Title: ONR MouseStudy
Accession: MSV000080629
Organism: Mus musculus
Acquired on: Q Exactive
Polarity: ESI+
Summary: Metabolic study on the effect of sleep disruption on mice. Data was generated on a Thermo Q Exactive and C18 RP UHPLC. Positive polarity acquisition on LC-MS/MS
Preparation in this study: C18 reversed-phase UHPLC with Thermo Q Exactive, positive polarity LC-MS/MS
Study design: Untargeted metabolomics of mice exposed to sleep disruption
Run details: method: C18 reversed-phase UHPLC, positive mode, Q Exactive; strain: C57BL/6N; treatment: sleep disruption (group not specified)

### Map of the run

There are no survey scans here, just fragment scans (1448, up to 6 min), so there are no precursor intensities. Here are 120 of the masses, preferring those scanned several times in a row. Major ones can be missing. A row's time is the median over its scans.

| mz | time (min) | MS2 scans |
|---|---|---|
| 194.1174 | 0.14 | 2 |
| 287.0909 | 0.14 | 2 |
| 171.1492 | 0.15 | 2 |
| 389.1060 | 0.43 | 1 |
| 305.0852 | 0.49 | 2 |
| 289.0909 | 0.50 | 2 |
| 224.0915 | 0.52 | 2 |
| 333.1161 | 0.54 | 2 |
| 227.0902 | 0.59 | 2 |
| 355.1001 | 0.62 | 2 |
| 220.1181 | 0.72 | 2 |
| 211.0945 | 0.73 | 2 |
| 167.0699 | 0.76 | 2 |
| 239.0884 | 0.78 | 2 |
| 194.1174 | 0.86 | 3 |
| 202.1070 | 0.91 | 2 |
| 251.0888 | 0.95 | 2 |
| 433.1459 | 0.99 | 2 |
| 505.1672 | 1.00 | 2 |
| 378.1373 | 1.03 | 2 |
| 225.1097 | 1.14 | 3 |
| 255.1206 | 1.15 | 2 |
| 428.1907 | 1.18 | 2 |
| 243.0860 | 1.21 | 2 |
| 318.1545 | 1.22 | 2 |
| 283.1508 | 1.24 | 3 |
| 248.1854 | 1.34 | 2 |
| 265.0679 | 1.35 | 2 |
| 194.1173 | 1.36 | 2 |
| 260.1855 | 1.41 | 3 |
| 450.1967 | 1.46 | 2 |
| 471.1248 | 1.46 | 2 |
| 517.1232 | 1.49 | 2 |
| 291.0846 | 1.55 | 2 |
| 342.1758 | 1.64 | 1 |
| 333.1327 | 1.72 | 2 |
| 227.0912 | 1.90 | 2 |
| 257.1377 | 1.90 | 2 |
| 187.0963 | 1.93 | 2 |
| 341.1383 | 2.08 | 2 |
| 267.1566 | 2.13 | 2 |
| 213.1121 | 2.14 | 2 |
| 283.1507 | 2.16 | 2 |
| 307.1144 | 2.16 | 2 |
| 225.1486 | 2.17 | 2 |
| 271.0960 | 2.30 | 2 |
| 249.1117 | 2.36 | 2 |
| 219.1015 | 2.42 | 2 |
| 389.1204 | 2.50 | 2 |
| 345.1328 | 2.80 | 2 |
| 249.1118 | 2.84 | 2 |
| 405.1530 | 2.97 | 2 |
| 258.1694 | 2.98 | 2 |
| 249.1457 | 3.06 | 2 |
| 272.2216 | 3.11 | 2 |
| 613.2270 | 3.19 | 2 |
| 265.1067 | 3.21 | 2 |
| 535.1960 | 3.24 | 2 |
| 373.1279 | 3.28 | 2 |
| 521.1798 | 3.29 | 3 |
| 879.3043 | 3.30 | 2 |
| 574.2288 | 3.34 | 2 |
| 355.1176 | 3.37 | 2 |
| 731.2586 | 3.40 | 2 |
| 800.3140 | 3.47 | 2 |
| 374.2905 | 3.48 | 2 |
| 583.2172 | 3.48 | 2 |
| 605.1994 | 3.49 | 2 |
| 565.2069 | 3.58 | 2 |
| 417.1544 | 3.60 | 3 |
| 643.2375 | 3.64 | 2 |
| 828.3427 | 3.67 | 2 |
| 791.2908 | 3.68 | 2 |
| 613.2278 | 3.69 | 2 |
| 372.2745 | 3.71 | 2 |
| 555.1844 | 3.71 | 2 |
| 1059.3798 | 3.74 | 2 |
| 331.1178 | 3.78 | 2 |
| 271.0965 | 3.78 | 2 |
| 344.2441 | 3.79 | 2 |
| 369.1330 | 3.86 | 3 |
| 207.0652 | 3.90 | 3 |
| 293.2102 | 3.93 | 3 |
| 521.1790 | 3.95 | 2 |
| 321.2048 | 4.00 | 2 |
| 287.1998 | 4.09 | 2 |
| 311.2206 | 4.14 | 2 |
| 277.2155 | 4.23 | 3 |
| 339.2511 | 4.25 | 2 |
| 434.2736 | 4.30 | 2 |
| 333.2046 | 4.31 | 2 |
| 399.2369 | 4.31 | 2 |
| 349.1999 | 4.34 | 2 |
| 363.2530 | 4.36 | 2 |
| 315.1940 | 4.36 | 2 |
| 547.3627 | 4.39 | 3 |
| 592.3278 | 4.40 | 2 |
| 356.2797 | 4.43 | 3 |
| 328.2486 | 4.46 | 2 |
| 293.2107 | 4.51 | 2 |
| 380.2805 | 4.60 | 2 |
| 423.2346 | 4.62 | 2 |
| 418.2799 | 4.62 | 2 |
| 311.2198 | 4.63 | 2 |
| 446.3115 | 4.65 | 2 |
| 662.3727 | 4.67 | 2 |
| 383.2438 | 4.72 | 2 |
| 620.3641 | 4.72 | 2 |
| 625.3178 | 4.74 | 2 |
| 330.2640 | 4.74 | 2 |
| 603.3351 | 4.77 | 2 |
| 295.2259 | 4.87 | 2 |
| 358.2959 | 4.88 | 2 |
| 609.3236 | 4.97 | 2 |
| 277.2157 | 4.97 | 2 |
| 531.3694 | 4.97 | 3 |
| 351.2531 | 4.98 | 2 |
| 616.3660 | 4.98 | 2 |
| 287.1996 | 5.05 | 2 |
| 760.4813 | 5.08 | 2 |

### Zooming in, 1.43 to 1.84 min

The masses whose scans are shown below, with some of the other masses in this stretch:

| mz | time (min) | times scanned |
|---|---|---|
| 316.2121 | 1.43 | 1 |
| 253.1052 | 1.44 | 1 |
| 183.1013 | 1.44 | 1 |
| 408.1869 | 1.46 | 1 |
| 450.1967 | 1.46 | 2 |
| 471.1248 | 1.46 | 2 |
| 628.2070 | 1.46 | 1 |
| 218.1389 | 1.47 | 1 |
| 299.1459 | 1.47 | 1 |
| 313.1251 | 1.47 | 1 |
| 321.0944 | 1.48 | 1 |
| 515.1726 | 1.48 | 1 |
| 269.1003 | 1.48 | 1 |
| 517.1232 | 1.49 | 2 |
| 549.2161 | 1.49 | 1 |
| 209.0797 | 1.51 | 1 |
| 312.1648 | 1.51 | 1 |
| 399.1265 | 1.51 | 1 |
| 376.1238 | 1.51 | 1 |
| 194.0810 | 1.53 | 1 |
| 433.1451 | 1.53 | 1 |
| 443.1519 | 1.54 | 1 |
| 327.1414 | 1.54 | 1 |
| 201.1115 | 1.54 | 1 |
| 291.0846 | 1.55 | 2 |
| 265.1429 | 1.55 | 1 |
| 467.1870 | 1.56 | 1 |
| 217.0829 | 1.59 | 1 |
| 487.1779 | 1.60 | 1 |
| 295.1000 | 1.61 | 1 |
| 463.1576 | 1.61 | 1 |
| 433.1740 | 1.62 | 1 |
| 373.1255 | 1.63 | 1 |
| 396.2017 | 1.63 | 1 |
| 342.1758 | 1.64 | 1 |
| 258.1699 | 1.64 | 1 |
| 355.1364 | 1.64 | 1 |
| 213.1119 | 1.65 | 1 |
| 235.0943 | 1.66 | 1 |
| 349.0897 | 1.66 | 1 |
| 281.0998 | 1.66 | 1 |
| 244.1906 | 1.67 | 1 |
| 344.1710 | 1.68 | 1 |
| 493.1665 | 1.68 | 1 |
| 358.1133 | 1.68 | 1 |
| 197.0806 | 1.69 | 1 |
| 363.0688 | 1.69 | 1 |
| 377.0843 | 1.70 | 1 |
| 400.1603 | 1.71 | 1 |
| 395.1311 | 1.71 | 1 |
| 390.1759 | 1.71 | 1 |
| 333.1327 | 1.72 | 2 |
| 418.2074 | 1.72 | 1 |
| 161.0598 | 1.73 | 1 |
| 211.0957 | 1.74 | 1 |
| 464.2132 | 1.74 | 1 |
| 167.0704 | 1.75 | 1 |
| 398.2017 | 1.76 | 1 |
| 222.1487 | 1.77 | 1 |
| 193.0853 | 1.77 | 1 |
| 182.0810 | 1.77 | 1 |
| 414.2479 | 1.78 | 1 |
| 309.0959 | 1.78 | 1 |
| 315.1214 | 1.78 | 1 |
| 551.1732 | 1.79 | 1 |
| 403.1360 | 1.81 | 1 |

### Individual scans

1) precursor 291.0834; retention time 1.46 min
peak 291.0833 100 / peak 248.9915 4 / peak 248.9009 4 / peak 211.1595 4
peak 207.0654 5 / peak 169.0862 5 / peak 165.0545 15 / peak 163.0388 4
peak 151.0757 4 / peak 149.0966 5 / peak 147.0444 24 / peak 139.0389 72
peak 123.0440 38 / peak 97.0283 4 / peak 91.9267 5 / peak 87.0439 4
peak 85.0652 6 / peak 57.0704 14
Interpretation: The ion is C13H16NaO6+. Another ion of the same compound would help confirm this.
Annotated peaks:
m/z 57.0704 C4H9+
m/z 85.0652 C5H9O+
m/z 87.0439 C4H7O2+
m/z 97.0283 C5H5O2+
m/z 123.0440 C7H7O2+
m/z 139.0389 C7H7O3+
m/z 147.0444 C9H7O2+
m/z 149.0966 C10H13O+
m/z 151.0757 C9H11O2+
m/z 163.0388 C9H7O3+
m/z 165.0545 C9H9O3+
m/z 169.0862 C9H13O3+
m/z 207.0654 C11H11O4+ loss of C2H5NaO2
m/z 291.0833 C13H16NaO6+ (precursor)

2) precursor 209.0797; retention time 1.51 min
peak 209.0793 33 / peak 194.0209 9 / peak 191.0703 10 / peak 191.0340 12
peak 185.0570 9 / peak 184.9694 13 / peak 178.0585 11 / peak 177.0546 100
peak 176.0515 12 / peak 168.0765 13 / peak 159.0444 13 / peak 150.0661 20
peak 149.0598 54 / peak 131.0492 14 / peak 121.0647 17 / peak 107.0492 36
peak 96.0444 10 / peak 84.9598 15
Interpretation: The ion is C11H13O4+. May be an in-source fragment.
Annotated peaks:
m/z 107.0492 C7H7O+
m/z 121.0647 C8H9O+ loss of C3H4O3
m/z 131.0492 C9H7O+ loss of C2H6O3
m/z 149.0598 C9H9O2+ loss of C2H4O2
m/z 159.0444 C10H7O2+
m/z 177.0546 C10H9O3+ loss of CH4O
m/z 191.0703 C11H11O3+ loss of H2O
m/z 209.0793 C11H13O4+ (precursor)

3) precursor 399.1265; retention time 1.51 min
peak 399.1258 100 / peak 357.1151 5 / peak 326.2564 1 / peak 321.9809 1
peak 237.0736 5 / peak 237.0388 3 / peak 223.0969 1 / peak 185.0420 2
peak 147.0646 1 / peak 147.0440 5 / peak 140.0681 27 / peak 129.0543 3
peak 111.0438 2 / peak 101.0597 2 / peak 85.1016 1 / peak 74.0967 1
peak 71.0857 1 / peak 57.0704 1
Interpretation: Precursor loses C2H2O to 357.1151, C6H10O5 to 237.0736.

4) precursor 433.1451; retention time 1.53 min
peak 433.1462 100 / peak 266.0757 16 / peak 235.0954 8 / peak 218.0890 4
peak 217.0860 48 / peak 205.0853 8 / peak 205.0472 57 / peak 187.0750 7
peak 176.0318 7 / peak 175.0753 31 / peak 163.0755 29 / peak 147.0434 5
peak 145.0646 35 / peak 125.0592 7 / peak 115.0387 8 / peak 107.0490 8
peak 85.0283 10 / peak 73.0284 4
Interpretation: Small ions: 115.0387 C5H7O3+, 85.0283 C4H5O2+, 73.0284 C3H5O2+.

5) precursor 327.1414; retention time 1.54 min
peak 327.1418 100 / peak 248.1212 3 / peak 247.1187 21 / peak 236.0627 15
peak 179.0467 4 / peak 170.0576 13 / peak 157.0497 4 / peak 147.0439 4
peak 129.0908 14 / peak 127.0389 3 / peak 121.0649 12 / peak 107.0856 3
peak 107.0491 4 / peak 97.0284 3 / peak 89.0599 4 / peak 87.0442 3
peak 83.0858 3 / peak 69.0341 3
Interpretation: Small ions: 107.0856 C8H11+, 89.0599 C4H9O2+, 87.0442 C4H7O2+, 83.0858 C6H11+, 69.0341 C4H5O+.

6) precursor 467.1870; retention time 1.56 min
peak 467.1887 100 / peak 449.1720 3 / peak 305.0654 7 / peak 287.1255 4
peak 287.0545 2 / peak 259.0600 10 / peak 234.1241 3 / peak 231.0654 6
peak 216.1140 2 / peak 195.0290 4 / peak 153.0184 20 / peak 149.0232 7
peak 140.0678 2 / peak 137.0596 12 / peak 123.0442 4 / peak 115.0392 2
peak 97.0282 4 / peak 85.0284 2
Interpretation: C21H32NaO10+; most likely C21H32O10 as [M+Na]+. No structure assigned.
Annotated peaks:
m/z 85.0284 C4H5O2+
m/z 97.0282 C5H5O2+
m/z 115.0392 C5H7O3+
m/z 123.0442 C7H7O2+
m/z 149.0232 C8H5O3+
m/z 153.0184 C7H5O4+
m/z 195.0290 C9H7O5+
m/z 231.0654 C13H11O4+
m/z 234.1241 C14H18O3+•
m/z 287.1255 C15H20NaO4+
m/z 467.1887 C21H32NaO10+ (precursor)

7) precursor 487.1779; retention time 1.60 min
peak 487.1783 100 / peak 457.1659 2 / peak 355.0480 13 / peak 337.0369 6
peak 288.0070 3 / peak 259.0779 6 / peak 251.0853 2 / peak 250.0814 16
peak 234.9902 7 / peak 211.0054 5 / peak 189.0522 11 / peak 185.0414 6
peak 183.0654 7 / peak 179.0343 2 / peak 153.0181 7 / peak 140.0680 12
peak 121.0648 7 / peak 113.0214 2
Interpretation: Precursor loses CH2O to 457.1659.

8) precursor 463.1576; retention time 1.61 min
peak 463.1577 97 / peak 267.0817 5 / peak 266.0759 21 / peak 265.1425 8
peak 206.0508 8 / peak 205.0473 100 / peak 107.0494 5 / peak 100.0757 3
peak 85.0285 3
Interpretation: Tentatively COc1cc(C(O)C(CO)Oc2c(OC)cc(C(O)C(O)CO)cc2OC)ccc1O (C21H28O10, [M+Na]+).
Annotated peaks:
m/z 107.0494 C7H7O+
m/z 205.0473 C9H10NaO4+
m/z 266.0759 C11H15NaO6+•
m/z 463.1577 C21H28NaO10+ (precursor)
Structure candidates for C21H28O10 [M+Na]+, most likely first:
COc1cc(C(O)C(CO)Oc2c(OC)cc(C(O)C(O)CO)cc2OC)ccc1O (0.58)
not listed (0.42)

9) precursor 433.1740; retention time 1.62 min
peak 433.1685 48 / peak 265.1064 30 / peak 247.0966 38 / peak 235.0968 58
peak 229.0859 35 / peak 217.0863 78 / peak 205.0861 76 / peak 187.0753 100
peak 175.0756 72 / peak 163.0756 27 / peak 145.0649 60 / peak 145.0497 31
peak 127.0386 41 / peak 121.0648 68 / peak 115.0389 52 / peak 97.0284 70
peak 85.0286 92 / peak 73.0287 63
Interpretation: Small ions: 115.0389 C5H7O3+, 85.0286 C4H5O2+, 73.0287 C3H5O2+. Tentative formulas, best first: C16H35O9P2+, score 0.25.

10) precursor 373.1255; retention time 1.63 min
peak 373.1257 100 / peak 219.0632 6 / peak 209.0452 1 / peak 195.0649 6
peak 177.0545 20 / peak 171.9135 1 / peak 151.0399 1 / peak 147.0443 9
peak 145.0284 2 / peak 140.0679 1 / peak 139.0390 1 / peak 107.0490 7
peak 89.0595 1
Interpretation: Small ions: 89.0595 C4H9O2+. Tentative formulas, best first: C13H26O10P+, score 0.50; C18H22NaO7+, score 0.38.

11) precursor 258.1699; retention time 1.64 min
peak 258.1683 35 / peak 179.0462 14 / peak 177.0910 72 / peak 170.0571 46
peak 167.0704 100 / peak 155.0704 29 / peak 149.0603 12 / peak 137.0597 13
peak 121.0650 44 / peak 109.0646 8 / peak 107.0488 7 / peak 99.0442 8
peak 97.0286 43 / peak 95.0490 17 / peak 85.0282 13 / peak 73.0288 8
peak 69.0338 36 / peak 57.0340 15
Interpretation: Ion formula probably C13H24NO4+. The call may need more than this one scan.
Annotated peaks:
m/z 57.0340 C3H5O+
m/z 69.0338 C4H5O+
m/z 73.0288 C3H5O2+
m/z 85.0282 C4H5O2+
m/z 95.0490 C6H7O+
m/z 97.0286 C5H5O2+
m/z 99.0442 C5H7O2+
m/z 107.0488 C7H7O+
m/z 109.0646 C7H9O+
m/z 121.0650 C8H9O+
m/z 155.0704 C8H11O3+
m/z 170.0571 C8H10O4+•
m/z 177.0910 C11H13O2+
m/z 258.1683 C13H24NO4+ (precursor)

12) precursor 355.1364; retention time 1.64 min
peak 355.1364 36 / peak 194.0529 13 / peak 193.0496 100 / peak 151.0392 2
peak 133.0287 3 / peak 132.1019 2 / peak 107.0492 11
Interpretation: Ion formula probably C15H24NaO8+.
Annotated peaks:
m/z 107.0492 C7H7O+
m/z 193.0496 C10H9O4+
m/z 355.1364 C15H24NaO8+ (precursor)

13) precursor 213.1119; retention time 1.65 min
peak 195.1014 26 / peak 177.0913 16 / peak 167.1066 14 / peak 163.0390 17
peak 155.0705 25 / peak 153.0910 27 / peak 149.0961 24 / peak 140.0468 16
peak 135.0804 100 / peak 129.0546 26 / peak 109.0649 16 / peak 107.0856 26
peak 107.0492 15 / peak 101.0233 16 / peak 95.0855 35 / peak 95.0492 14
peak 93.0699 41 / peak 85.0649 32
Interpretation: The ion is C11H17O4+.
Annotated peaks:
m/z 85.0649 C5H9O+
m/z 93.0699 C7H9+
m/z 95.0492 C6H7O+
m/z 95.0855 C7H11+
m/z 101.0233 C4H5O3+
m/z 107.0492 C7H7O+
m/z 107.0856 C8H11+
m/z 109.0649 C7H9O+
m/z 129.0546 C6H9O3+ loss of C5H8O
m/z 135.0804 C9H11O+ loss of C2H6O3
m/z 140.0468 C7H8O3+•
m/z 149.0961 C10H13O+ loss of CH2O2 + H2O
m/z 153.0910 C9H13O2+ loss of C2H4O2
m/z 155.0705 C8H11O3+ loss of C3H6O
m/z 167.1066 C10H15O2+ loss of CH2O2
m/z 177.0913 C11H13O2+ loss of 2 H2O
m/z 195.1014 C11H15O3+ loss of H2O

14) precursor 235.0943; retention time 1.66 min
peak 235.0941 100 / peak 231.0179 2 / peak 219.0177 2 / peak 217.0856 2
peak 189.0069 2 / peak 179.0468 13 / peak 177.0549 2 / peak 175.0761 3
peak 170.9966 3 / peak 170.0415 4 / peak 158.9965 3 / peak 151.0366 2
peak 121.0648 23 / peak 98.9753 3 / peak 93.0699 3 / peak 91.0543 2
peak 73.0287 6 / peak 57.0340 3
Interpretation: C11H16NaO4+; most likely C11H16O4 as [M+Na]+. No structure assigned.
Annotated peaks:
m/z 57.0340 C3H5O+
m/z 73.0287 C3H5O2+
m/z 91.0543 C7H7+
m/z 93.0699 C7H9+
m/z 121.0648 C8H9O+
m/z 151.0366 C6H8NaO3+ loss of C5H8O
m/z 175.0761 C11H11O2+
m/z 235.0941 C11H16NaO4+ (precursor)

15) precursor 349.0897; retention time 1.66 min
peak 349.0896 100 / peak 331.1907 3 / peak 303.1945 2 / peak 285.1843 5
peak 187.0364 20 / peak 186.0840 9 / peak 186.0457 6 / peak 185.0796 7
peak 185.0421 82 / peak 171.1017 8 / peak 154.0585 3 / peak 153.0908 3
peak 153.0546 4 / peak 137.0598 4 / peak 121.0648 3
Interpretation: C15H18NaO8+; most likely C15H18O8 as [M+Na]+. No structure assigned.
Annotated peaks:
m/z 153.0546 C8H9O3+
m/z 171.1017 C9H15O3+
m/z 185.0421 C6H10NaO5+
m/z 187.0364 C9H8NaO3+
m/z 349.0896 C15H18NaO8+ (precursor)
Structure candidates for C15H18O8 [M+Na]+, most likely first:
O=C(C=Cc1ccccc1O)OC1OC(CO)C(O)C(O)C1O (0.08)
O=C(O)C=Cc1ccccc1OC1OC(CO)C(O)C(O)C1O (0.05)
O=C(O)C=Cc1ccc(OC2OC(CO)C(O)C(O)C2O)cc1 (0.05)
Coumaroyl Hexoside, O=C(C=Cc1ccc(O)cc1)OC1OC(CO)C(O)C(O)C1O (0.05)
not listed (0.77)

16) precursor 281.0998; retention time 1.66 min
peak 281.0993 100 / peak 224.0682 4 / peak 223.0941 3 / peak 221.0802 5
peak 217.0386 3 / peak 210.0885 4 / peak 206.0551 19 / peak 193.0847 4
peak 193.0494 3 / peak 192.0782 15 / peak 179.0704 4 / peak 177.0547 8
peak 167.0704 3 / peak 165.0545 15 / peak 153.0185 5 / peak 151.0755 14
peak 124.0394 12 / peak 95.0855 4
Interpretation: The ion is C12H18NaO6+. Another ion of the same compound would help confirm this.
Annotated peaks:
m/z 95.0855 C7H11+
m/z 151.0755 C9H11O2+
m/z 153.0185 C7H5O4+
m/z 165.0545 C9H9O3+
m/z 167.0704 C9H11O3+
m/z 177.0547 C10H9O3+
m/z 179.0704 C10H11O3+
m/z 192.0782 C11H12O3+•
m/z 193.0494 C10H9O4+
m/z 193.0847 C11H13O3+
m/z 206.0551 C9H11NaO4+•
m/z 210.0885 C11H14O4+•
m/z 221.0802 C12H13O4+
m/z 223.0941 C10H16NaO4+ loss of C2H2O2
m/z 281.0993 C12H18NaO6+ (precursor)

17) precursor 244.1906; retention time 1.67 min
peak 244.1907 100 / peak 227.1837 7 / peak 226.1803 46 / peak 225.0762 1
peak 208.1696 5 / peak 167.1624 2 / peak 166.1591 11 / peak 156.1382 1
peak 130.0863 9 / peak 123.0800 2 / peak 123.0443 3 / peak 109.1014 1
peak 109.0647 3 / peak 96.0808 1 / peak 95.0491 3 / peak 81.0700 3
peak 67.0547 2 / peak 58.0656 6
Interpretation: C13H26NO3+; most likely C13H25NO3 as [M+H]+. No structure assigned.
Annotated peaks:
m/z 58.0656 C3H8N+
m/z 81.0700 C6H9+
m/z 95.0491 C6H7O+
m/z 109.0647 C7H9O+
m/z 123.0443 C7H7O2+
m/z 130.0863 C6H12NO2+
m/z 166.1591 C11H20N+ loss of C2H6O3
m/z 208.1696 C13H22NO+ loss of 2 H2O
m/z 226.1803 C13H24NO2+ loss of H2O
m/z 244.1907 C13H26NO3+ (precursor)

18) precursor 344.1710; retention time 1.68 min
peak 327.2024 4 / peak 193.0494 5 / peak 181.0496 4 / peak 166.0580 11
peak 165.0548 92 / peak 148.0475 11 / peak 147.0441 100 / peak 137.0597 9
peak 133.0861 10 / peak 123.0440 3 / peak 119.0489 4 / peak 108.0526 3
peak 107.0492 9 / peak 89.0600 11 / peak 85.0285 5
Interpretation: Ion formula probably C16H26NO7+. The call may need more than this one scan.
Annotated peaks:
m/z 85.0285 C4H5O2+
m/z 89.0600 C4H9O2+
m/z 107.0492 C7H7O+
m/z 133.0861 C6H13O3+
m/z 147.0441 C9H7O2+
m/z 165.0548 C9H9O3+

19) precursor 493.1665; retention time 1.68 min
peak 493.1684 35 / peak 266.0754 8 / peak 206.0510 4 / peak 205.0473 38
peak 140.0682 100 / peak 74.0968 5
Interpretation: The ion is C22H30NaO11+. A better scan would help confirm this. Much of the strong signal is not assigned to this ion.

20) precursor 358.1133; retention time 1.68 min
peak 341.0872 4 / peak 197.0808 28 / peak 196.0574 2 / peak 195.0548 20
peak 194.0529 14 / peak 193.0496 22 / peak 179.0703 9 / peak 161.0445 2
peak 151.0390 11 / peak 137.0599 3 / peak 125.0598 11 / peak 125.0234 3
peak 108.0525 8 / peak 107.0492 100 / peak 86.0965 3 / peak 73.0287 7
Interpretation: Ion formula probably C15H20NO9+.
Annotated peaks:
m/z 73.0287 C3H5O2+
m/z 107.0492 C7H7O+
m/z 125.0598 C7H9O2+
m/z 151.0390 C8H7O3+
m/z 179.0703 C10H11O3+
m/z 193.0496 C10H9O4+
m/z 197.0808 C10H13O4+

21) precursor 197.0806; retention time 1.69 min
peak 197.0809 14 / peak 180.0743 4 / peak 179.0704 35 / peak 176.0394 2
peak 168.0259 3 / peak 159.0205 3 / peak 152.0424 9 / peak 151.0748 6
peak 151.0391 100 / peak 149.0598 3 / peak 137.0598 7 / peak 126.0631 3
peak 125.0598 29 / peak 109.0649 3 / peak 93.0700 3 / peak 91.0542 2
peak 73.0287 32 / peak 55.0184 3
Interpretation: The ion is C10H13O4+.
Annotated peaks:
m/z 73.0287 C3H5O2+
m/z 125.0598 C7H9O2+ loss of C3H4O2
m/z 151.0391 C8H7O3+ loss of C2H6O
m/z 151.0748 C9H11O2+ loss of CH2O2
m/z 179.0704 C10H11O3+ loss of H2O
m/z 197.0809 C10H13O4+ (precursor)

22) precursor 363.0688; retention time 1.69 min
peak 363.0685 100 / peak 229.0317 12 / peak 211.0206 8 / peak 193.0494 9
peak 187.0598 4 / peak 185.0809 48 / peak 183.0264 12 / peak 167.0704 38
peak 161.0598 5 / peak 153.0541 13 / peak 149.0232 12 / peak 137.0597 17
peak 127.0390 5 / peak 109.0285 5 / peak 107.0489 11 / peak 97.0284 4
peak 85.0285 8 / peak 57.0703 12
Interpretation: Small ions: 85.0285 C4H5O2+, 57.0703 C4H9+. Tentative formulas, best first: C15H16NaO9+, score 0.45; C21H15O4S+, score 0.21.

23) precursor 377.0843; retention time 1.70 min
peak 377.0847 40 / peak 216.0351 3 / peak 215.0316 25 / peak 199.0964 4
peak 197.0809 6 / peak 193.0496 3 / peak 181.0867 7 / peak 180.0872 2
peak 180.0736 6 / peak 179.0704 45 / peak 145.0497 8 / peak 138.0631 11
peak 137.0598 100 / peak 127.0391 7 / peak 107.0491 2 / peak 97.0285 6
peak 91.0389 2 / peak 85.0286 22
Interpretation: C16H18NaO9+; most likely C16H18O9 as [M+Na]+. No structure assigned.
Annotated peaks:
m/z 85.0286 C4H5O2+
m/z 97.0285 C5H5O2+
m/z 127.0391 C6H7O3+
m/z 145.0497 C6H9O4+
m/z 179.0704 C10H11O3+
m/z 181.0867 C10H13O3+
m/z 197.0809 C10H13O4+
m/z 215.0316 C10H8NaO4+
m/z 377.0847 C16H18NaO9+ (precursor)

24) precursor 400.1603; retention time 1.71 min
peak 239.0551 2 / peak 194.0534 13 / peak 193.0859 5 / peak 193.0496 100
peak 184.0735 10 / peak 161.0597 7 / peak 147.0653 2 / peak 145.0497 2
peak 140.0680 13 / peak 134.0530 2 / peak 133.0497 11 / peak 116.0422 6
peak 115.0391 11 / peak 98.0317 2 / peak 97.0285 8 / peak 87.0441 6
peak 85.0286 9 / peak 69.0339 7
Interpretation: Small ions: 115.0391 C5H7O3+, 87.0441 C4H7O2+, 85.0286 C4H5O2+, 69.0339 C4H5O+.

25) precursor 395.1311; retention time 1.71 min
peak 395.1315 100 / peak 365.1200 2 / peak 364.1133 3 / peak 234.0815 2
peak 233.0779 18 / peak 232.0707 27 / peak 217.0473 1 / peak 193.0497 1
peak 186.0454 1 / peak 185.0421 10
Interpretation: Neutral formula C17H24O9 ([M+Na]+); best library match Syringin, SMILES COc1cc(C=CCO)cc(OC)c1OC1OC(CO)C(O)C(O)C1O. Stereochemistry is not determined.
Annotated peaks:
m/z 185.0421 C6H10NaO5+
m/z 217.0473 C10H10NaO4+
m/z 232.0707 C11H13NaO4+•
m/z 233.0779 C11H14NaO4+
m/z 364.1133 C16H21NaO8+•
m/z 365.1200 C16H22NaO8+ loss of CH2O
m/z 395.1315 C17H24NaO9+ (precursor)

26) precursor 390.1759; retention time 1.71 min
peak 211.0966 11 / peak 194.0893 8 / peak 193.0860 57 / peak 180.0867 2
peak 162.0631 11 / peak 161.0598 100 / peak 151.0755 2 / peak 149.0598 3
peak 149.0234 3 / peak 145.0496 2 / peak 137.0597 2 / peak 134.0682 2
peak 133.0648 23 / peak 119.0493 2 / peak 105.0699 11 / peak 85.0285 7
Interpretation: Comes out with scan 25, and the two masses fit one molecule, C17H24O9, as [M+Na]+ there and [M+NH4]+ here. Putatively Syringin (C17H24O9, [M+NH4]+): COc1cc(C=CCO)cc(OC)c1OC1OC(CO)C(O)C(O)C1O Regioisomers cannot be ruled out by MS2.
Annotated peaks:
m/z 85.0285 C4H5O2+
m/z 105.0699 C8H9+
m/z 119.0493 C8H7O+
m/z 133.0648 C9H9O+
m/z 145.0496 C6H9O4+
m/z 149.0598 C9H9O2+
m/z 151.0755 C9H11O2+
m/z 161.0598 C10H9O2+
m/z 193.0860 C11H13O3+
m/z 211.0966 C11H15O4+

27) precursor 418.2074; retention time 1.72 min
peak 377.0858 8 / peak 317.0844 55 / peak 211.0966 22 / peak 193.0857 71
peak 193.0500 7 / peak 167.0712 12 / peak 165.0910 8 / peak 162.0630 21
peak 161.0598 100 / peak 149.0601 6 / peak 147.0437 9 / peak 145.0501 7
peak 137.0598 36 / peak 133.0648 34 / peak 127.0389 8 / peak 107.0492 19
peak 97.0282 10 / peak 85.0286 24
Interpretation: C19H32NO9+; most likely C19H28O9 as [M+NH4]+. No structure assigned.
Annotated peaks:
m/z 85.0286 C4H5O2+
m/z 97.0282 C5H5O2+
m/z 107.0492 C7H7O+
m/z 127.0389 C6H7O3+
m/z 133.0648 C9H9O+
m/z 145.0501 C6H9O4+
m/z 147.0437 C9H7O2+
m/z 149.0601 C9H9O2+
m/z 161.0598 C10H9O2+
m/z 165.0910 C10H13O2+
m/z 167.0712 C9H11O3+
m/z 193.0500 C10H9O4+
m/z 193.0857 C11H13O3+
m/z 211.0966 C11H15O4+
Structure candidates for C19H28O9 [M+NH4]+, most likely first:
CCOCC=Cc1cc(OC)c(OC2OC(CO)C(O)C(O)C2O)c(OC)c1 (0.21)
CCOC1C(O)C(CO)OC(Oc2c(OC)cc(C=CCO)cc2OC)C1O (0.16)
not listed (0.63)

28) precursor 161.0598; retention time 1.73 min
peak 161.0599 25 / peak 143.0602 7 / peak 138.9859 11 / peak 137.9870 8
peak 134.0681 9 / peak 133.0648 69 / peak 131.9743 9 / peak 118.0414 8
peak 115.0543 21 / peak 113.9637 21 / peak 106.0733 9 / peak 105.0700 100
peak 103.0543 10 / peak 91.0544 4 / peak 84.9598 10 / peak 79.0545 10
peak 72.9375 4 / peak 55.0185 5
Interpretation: The ion is C10H9O2+.
Annotated peaks:
m/z 55.0185 C3H3O+
m/z 79.0545 C6H7+ loss of C4H2O2
m/z 103.0543 C8H7+ loss of C2H2O2
m/z 105.0700 C8H9+ loss of C2O2
m/z 115.0543 C9H7+ loss of CH2O2
m/z 133.0648 C9H9O+ loss of CO
m/z 161.0599 C10H9O2+ (precursor)

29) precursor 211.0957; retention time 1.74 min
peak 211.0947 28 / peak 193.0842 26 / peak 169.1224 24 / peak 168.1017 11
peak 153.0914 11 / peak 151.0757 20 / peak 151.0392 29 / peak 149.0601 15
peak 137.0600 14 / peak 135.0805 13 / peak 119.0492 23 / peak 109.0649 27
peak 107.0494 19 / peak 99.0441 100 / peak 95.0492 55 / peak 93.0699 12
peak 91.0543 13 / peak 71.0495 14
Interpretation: The ion is C11H15O4+.
Annotated peaks:
m/z 71.0495 C4H7O+
m/z 91.0543 C7H7+
m/z 93.0699 C7H9+
m/z 95.0492 C6H7O+
m/z 99.0441 C5H7O2+
m/z 107.0494 C7H7O+
m/z 109.0649 C7H9O+
m/z 119.0492 C8H7O+ loss of C3H8O3
m/z 135.0805 C9H11O+ loss of C2H4O3
m/z 149.0601 C9H9O2+ loss of C2H6O2
m/z 151.0392 C8H7O3+ loss of C3H8O
m/z 151.0757 C9H11O2+ loss of C2H4O2
m/z 153.0914 C9H13O2+ loss of C2H2O2
m/z 211.0947 C11H15O4+ (precursor)

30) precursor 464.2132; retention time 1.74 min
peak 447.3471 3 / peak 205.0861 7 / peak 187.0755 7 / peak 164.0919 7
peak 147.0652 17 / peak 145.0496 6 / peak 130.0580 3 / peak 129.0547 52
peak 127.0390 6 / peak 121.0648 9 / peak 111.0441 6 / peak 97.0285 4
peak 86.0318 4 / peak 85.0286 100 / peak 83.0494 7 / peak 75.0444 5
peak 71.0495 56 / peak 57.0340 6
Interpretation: C20H34NO11+; most likely C20H30O11 as [M+NH4]+. No structure assigned.
Annotated peaks:
m/z 57.0340 C3H5O+
m/z 71.0495 C4H7O+
m/z 75.0444 C3H7O2+
m/z 83.0494 C5H7O+
m/z 85.0286 C4H5O2+
m/z 111.0441 C6H7O2+
m/z 121.0648 C8H9O+
m/z 127.0390 C6H7O3+
m/z 129.0547 C6H9O3+
m/z 145.0496 C6H9O4+
m/z 147.0652 C6H11O4+
m/z 164.0919 C6H14NO4+
m/z 187.0755 C12H11O2+
m/z 205.0861 C12H13O3+
Structure candidates for C20H30O11 [M+NH4]+, most likely first:
crosatoside B, CC1OC(OC2C(OCCc3ccc(O)cc3)OC(CO)C(O)C2O)C(O)C(O)C1O (0.08)
CC1OC(OCC2OC(Oc3ccc(CCO)cc3)C(O)C(O)C2O)C(O)C(O)C1O (0.07)
CC1OC(OCC2OC(OCCc3ccc(O)cc3)C(O)C(O)C2O)C(O)C(O)C1O (0.05)
not listed (0.80)

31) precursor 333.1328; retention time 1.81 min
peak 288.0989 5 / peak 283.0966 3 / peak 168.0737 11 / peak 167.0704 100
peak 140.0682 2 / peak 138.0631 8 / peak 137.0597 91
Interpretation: The ion is C18H21O6+.
Annotated peaks:
m/z 167.0704 C9H11O3+

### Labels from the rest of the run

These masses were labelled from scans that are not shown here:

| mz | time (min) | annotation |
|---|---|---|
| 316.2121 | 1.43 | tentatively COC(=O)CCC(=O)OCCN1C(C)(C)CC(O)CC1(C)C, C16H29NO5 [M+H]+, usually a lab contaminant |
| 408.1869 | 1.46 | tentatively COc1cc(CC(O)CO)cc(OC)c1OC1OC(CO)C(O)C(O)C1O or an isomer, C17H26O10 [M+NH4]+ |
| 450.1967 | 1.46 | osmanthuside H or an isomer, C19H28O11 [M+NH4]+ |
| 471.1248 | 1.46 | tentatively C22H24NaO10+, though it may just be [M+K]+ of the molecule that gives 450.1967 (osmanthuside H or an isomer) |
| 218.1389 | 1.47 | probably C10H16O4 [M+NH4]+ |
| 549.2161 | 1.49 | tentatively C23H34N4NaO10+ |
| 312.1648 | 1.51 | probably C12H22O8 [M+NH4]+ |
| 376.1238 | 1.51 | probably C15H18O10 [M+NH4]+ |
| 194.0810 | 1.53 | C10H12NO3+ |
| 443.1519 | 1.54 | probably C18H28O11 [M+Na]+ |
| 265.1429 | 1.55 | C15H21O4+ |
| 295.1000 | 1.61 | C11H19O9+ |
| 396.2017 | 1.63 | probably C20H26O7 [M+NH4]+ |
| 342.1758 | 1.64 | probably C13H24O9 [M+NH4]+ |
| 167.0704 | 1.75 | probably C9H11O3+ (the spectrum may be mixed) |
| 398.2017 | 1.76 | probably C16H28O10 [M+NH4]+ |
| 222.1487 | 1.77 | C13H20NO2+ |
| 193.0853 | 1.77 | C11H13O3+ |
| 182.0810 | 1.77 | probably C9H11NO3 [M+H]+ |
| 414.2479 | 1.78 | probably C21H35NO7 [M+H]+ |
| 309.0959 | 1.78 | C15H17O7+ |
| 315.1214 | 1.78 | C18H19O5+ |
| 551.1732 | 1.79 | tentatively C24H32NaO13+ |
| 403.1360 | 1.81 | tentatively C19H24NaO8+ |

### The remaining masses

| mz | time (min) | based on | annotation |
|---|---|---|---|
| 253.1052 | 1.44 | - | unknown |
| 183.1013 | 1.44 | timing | probably [M+H-H2O]+ of the molecule that gives 218.1389 (C10H16O4) |
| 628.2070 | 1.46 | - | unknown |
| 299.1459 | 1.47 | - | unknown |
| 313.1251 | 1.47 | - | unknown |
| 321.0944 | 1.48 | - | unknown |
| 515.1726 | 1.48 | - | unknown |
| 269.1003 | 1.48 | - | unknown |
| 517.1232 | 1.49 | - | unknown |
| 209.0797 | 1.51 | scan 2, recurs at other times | C11H13O4+ (perhaps background, or a peak's tail) |
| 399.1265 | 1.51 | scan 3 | unknown |
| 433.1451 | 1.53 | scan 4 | unknown |
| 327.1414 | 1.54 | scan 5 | unknown |
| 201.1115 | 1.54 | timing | probably [M+H]+ of the molecule that gives 218.1389 (C10H16O4) |
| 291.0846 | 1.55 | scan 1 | probably C13H16NaO6+ |
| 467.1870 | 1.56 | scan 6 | probably C21H32O10 [M+Na]+ |
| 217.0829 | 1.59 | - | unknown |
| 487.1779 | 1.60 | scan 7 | unknown |
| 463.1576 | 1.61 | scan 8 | tentatively COc1cc(C(O)C(CO)Oc2c(OC)cc(C(O)C(O)CO)cc2OC)ccc1O, C21H28O10 [M+Na]+ |
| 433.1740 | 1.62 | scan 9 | unknown |
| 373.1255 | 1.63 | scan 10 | unknown |
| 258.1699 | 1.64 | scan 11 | tentatively C13H24NO4+ |
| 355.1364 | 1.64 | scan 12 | tentatively C15H24NaO8+ |
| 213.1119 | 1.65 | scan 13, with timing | probably [M+H]+ of the molecule that gives 235.0943 (C11H16O4) |
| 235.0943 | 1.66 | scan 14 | probably C11H16O4 [M+Na]+ |
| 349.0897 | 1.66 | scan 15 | probably C15H18O8 [M+Na]+ |
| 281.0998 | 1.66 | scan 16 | probably C12H18NaO6+ |
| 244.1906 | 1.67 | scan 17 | probably C13H25NO3 [M+H]+ |
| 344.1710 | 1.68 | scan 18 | tentatively C16H26NO7+ |
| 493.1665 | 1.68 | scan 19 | probably C22H30NaO11+ (the spectrum may be mixed) |
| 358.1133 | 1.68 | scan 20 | tentatively C15H20NO9+ |
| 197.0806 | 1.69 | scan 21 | C10H13O4+ |
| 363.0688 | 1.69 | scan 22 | unknown |
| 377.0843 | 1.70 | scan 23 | probably C16H18O9 [M+Na]+ |
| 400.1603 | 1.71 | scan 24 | unknown |
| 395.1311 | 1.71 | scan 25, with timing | probably [M+Na]+ of the molecule that gives 390.1759 (putatively Syringin or an isomer) |
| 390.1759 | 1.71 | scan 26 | putatively Syringin or an isomer, C17H24O9 [M+NH4]+ |
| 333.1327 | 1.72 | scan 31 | C18H21O6+ |
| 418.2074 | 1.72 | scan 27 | probably C19H28O9 [M+NH4]+ |
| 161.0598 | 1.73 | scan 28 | C10H9O2+ |
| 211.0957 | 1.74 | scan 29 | C11H15O4+ |
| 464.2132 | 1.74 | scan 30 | probably C20H30O11 [M+NH4]+ |

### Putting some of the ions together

- At 1.47 min, 3 masses probably come from one molecule, C10H16O4: 218.1389 [M+NH4]+, 201.1115 [M+H]+ and 183.1013 [M+H-H2O]+.
- At 1.66 min, 2 masses probably come from one molecule, C11H16O4: 235.0943 [M+Na]+ and 213.1119 [M+H]+.
- At 1.71 min, 2 masses probably come from one molecule, putatively Syringin or an isomer (C17H24O9): 390.1759 [M+NH4]+ and 395.1311 [M+Na]+.